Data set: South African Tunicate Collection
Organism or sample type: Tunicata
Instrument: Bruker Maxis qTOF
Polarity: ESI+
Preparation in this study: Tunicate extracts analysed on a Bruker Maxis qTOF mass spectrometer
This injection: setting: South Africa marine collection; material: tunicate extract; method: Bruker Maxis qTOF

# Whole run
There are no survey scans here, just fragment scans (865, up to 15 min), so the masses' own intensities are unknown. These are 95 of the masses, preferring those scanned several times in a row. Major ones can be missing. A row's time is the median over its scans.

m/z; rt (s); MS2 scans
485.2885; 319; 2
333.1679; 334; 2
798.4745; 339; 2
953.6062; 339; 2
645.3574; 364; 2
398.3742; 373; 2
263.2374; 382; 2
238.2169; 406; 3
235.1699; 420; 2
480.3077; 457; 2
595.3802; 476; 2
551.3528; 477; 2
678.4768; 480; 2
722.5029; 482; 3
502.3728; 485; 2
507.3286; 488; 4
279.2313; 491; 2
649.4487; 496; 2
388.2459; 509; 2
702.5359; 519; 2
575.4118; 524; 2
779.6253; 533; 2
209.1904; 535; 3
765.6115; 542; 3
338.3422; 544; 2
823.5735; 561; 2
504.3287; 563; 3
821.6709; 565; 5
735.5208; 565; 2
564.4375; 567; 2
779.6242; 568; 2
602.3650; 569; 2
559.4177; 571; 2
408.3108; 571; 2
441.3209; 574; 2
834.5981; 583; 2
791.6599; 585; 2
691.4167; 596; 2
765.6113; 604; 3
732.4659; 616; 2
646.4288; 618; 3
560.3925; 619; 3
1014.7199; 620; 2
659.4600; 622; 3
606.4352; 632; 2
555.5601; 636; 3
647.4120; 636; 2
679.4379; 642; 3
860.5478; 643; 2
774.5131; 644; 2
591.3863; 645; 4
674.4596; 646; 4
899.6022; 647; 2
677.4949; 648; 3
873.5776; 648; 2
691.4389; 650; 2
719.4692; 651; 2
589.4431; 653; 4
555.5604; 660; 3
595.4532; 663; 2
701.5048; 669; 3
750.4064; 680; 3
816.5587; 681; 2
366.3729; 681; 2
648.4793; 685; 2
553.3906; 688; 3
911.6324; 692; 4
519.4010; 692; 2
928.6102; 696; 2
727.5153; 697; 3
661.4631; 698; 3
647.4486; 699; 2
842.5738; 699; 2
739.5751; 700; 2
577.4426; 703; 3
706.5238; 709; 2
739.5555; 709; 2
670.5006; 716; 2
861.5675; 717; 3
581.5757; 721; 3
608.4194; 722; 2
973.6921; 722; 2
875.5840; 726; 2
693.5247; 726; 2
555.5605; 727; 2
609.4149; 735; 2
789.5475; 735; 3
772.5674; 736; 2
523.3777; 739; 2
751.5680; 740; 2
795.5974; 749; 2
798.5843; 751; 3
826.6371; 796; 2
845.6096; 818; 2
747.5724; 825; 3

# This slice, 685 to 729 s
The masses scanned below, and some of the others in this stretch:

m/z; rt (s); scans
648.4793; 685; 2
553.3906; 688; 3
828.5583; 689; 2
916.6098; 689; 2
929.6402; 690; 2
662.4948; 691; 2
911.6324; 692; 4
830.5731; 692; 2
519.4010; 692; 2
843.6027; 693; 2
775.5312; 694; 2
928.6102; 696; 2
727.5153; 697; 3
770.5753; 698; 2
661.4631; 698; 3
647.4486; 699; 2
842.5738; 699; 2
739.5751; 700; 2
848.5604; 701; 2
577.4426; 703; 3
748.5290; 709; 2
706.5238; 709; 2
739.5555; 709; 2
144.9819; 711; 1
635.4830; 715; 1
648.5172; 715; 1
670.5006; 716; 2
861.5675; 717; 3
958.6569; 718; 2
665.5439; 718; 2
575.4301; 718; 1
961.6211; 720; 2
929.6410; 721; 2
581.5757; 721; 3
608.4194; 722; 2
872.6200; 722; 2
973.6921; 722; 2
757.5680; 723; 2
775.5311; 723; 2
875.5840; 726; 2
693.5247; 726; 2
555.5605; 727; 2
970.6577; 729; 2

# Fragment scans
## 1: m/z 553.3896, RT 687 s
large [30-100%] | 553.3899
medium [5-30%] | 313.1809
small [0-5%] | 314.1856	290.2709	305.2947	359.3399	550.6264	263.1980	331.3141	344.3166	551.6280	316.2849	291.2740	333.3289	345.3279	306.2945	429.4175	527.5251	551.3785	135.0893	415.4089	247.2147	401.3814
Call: Likely CCCCCCCCCCCCOC(=O)CCSCCC(=O)OCCCCCCC(O)CCCCC or a close isomer (C30H58O5S, [M+Na]+). This ion alone may not settle the call.
Peak assignments: 553.3899 precursor | 313.1809 C15H30NaO3S+ | 263.1980 C15H28NaO2+

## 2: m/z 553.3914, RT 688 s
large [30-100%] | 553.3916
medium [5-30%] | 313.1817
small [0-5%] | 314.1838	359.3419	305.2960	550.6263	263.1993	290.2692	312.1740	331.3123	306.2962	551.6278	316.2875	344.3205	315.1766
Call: Best ion formula, uncertain: C30H58NaO5S+.
Structure candidates for C30H58O5S [M+Na]+, most likely first: Didodecyl 3,3'-sulphinylbispropionate, CCCCCCCCCCCCOC(=O)CC[S+]([O-])CCC(=O)OCCCCCCCCCCCC (0.35) | something else (0.65)

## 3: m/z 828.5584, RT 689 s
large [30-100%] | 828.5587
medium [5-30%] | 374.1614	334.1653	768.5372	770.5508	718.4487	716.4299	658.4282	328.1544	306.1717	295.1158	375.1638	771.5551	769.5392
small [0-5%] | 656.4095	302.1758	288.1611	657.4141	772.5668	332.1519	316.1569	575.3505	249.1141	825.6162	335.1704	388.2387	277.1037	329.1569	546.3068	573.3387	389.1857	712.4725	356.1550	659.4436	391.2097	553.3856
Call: Best ion formula, uncertain: C46H80NNaO8P+. This ion alone may not settle the call.
Peak assignments: 828.5587 precursor | 716.4299 C38H64NNaO8P+ loss of C8H16 | 306.1717 C17H24NO4+ | 288.1611 C17H22NO3+ | 249.1141 C14H17O4+

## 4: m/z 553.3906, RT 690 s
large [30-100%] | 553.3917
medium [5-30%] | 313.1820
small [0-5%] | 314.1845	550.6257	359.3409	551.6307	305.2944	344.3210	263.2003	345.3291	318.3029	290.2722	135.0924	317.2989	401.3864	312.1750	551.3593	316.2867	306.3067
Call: Tentatively CCCCCCCCCCCCOC(=O)CCSCCC(=O)OCCCCCCC(O)CCCCC or a related isomer (C30H58O5S, [M+Na]+). This ion alone may not settle the call.

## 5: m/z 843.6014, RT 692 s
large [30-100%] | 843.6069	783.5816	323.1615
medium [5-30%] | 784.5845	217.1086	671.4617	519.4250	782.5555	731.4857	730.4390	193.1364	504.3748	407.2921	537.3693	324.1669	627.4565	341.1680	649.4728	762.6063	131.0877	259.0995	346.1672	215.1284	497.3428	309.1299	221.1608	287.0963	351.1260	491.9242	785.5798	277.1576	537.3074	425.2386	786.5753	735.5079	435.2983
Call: Losses from the precursor: C2H4O2 to 783.5816. Formula: undetermined. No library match.

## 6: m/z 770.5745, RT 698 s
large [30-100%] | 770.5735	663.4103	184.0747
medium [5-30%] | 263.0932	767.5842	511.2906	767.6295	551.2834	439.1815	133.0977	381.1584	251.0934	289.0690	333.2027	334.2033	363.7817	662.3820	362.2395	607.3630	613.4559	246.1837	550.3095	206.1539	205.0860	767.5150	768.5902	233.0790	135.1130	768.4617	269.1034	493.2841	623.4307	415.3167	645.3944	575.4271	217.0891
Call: Best ion formula, uncertain: C43H81NO8P+. This scan alone may not settle the call.

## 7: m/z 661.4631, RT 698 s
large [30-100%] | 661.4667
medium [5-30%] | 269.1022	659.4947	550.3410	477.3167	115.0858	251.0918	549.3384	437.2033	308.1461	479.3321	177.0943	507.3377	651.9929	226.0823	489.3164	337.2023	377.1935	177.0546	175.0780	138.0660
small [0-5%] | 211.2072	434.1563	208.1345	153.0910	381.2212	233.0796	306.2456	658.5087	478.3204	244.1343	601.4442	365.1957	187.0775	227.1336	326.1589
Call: Losses from the precursor: C2H4O2 to 601.4442. By mass alone: 115.0858 C5H11N2O+. Formula: undetermined. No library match.

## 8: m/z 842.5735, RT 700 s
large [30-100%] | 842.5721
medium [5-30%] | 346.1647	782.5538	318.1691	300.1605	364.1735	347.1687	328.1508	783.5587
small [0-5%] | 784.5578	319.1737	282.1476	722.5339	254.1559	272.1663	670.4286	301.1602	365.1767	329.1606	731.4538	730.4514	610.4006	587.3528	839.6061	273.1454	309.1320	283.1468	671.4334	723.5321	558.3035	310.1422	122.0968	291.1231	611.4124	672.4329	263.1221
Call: Losses from the precursor: C2H4O2 to 782.5538. By mass alone: 122.0968 C8H12N+. Formula: undetermined. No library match.

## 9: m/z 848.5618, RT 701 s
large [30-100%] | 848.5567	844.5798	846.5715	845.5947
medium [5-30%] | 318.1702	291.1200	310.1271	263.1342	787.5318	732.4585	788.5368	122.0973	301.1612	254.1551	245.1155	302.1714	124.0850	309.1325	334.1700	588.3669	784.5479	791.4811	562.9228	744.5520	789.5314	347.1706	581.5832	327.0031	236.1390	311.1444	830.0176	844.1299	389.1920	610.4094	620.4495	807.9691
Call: Losses from the precursor: CH2O2 + H2O to 784.5479. By mass alone: 122.0973 C8H12N+. Formula: undetermined. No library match.

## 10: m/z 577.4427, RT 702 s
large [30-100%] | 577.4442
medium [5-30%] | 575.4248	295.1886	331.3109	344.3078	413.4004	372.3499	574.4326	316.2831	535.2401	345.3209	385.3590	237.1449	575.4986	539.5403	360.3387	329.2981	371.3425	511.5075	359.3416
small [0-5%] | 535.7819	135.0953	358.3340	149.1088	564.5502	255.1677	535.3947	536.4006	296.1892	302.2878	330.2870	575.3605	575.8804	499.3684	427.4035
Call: Best ion formula, uncertain: C35H61O6+. This scan alone may not settle the call.

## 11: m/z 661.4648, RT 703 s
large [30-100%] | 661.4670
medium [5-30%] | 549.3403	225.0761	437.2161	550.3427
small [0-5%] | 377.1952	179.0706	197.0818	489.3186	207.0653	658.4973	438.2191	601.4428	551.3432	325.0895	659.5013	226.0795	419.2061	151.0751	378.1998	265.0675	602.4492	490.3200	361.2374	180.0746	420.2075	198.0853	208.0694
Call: Best ion formula, uncertain: C37H66NaO8+.
Peak assignments: 661.4670 precursor | 601.4428 C35H62NaO6+ loss of C2H4O2 | 549.3403 C29H50NaO8+ loss of C8H16 | 489.3186 C27H46NaO6+ loss of C10H20O2 | 437.2161 C21H34NaO8+ | 419.2061 C21H32NaO7+ | 377.1952 C19H30NaO6+ | 325.0895 C13H18NaO8+ | 225.0761 C11H13O5+ | 207.0653 C11H11O4+ | 197.0818 C10H13O4+ | 179.0706 C10H11O3+ | 151.0751 C9H11O2+

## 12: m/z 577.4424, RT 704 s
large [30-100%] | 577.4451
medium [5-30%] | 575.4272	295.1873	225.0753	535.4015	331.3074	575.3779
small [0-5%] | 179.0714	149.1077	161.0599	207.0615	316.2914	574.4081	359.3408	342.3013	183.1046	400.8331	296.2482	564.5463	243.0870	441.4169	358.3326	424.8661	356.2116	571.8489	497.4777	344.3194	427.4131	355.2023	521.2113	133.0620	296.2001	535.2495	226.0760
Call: Best ion formula, uncertain: C35H61O6+. This scan alone may not settle the call.

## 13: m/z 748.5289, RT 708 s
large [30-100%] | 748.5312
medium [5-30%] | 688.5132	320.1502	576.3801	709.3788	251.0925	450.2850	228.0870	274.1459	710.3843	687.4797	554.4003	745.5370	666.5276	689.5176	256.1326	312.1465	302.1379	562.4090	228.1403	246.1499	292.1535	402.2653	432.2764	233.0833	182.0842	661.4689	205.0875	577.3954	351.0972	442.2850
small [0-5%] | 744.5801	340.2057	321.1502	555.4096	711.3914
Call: Losses from the precursor: C2H4O2 to 688.5132. Ranked ion formulas (unconfirmed): C43H75NO7P+ 0.31. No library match.

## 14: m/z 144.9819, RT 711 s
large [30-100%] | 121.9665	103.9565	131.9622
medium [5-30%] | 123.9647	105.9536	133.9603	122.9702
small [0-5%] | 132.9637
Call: Likely inorganic or metal-containing ion.

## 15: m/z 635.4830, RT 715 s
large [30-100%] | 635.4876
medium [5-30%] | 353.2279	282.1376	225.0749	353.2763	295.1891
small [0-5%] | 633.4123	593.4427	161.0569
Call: Best ion formula, uncertain: C36H68NaO7+. This scan alone may not settle the call.
Peak assignments: 635.4876 precursor | 593.4427 C33H62NaO7+ loss of C3H6 | 353.2279 C18H34NaO5+ | 161.0569 C8H10NaO2+

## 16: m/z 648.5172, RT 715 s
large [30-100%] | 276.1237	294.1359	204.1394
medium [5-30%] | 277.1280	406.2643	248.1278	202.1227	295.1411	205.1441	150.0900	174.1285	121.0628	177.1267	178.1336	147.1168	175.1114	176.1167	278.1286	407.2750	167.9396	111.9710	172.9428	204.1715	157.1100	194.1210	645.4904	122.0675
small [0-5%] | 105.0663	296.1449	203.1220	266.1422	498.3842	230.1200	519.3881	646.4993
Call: By mass alone: 174.1285 C12H16N+, 147.1168 C11H15+. Formula: undetermined. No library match.

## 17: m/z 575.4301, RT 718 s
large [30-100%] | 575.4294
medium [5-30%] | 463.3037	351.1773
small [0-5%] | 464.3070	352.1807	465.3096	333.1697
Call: Likely formula C33H60O6 ([M+Na]+, ion C33H60NaO6+). This scan alone may not settle the call.
Peak assignments: 575.4294 precursor | 463.3037 C25H44NaO6+ loss of C8H16 | 351.1773 C17H28NaO6+ | 333.1697 C17H26NaO5+
Structure candidates for C33H60O6 [M+Na]+, most likely first: tris(2-ethylhexyl) cyclohexane-1,2,4-tricarboxylate, CCCCC(CC)COC(=O)C1CCC(C(=O)OCC(CC)CCCC)C(C(=O)OCC(CC)CCCC)C1 (0.19) | tris(2-ethylhexyl) cyclohexane-1,3,5-tricarboxylate, CCCCC(CC)COC(=O)C1CC(C(=O)OCC(CC)CCCC)CC(C(=O)OCC(CC)CCCC)C1 (0.06) | something else (0.75)

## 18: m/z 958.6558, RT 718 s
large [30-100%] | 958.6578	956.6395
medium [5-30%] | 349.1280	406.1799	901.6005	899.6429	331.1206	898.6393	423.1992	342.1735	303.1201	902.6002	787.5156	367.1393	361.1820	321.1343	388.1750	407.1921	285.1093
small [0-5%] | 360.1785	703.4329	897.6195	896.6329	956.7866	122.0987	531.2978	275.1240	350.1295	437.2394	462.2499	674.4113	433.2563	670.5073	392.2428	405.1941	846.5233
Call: Losses from the precursor: C4H8 to 902.6002, C2H4O2 to 898.6393. Formula: undetermined. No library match.

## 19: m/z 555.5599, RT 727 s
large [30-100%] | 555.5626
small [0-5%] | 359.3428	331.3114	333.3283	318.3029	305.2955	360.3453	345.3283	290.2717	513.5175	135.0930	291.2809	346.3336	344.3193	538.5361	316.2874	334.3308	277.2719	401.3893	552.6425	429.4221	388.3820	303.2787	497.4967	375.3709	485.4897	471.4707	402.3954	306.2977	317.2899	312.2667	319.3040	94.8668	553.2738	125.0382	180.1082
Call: Losses from the precursor: NH3 to 538.5361, C3H6 to 513.5175. Ranked ion formulas (unconfirmed): C38H71N2+ 0.80. If right, neutral C38H70N2, [M+H]+. Under C38H71N2+: fragments: 538.5361 C38H68N+, 513.5175 C35H65N2+, 471.4707 C32H59N2+, 429.4221 C29H53N2+, 401.3893 C27H49N2+, 359.3428 C24H43N2+, 345.3283 C23H41N2+, 333.3283 C22H41N2+, 331.3114 C22H39N2+, 305.2955 C20H37N2+, 303.2787 C20H35N2+, 291.2809 C19H35N2+, 135.0930 C8H11N2+. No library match.

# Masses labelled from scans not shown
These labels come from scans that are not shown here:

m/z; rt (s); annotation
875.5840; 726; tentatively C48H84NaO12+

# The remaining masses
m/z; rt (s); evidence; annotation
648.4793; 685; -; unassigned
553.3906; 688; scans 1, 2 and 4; likely CCCCCCCCCCCCOC(=O)CCSCCC(=O)OCCCCCCC(O)CCCCC or an isomer, C30H58O5S [M+Na]+, usually a lab contaminant
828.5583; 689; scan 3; tentatively C46H80NNaO8P+
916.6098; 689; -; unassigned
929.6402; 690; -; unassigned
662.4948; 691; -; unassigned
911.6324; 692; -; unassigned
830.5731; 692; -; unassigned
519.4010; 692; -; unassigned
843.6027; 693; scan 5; unassigned
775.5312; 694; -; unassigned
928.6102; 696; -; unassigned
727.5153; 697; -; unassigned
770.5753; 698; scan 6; tentatively C43H81NO8P+
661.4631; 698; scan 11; tentatively C37H66NaO8+
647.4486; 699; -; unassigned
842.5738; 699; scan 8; unassigned
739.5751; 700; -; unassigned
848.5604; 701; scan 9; unassigned
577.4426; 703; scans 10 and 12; tentatively C35H61O6+
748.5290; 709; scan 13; unassigned
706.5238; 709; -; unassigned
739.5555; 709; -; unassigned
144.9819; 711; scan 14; probably an inorganic or metal-containing ion
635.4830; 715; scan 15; tentatively C36H68NaO7+
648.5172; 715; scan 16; unassigned
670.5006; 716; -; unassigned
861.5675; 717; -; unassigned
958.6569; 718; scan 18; unassigned
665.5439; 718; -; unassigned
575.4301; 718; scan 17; probably C33H60O6 [M+Na]+
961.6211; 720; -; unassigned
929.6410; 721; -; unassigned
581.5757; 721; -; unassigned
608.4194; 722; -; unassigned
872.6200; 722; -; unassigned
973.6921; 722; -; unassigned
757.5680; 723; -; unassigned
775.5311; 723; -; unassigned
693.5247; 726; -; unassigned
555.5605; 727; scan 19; unassigned
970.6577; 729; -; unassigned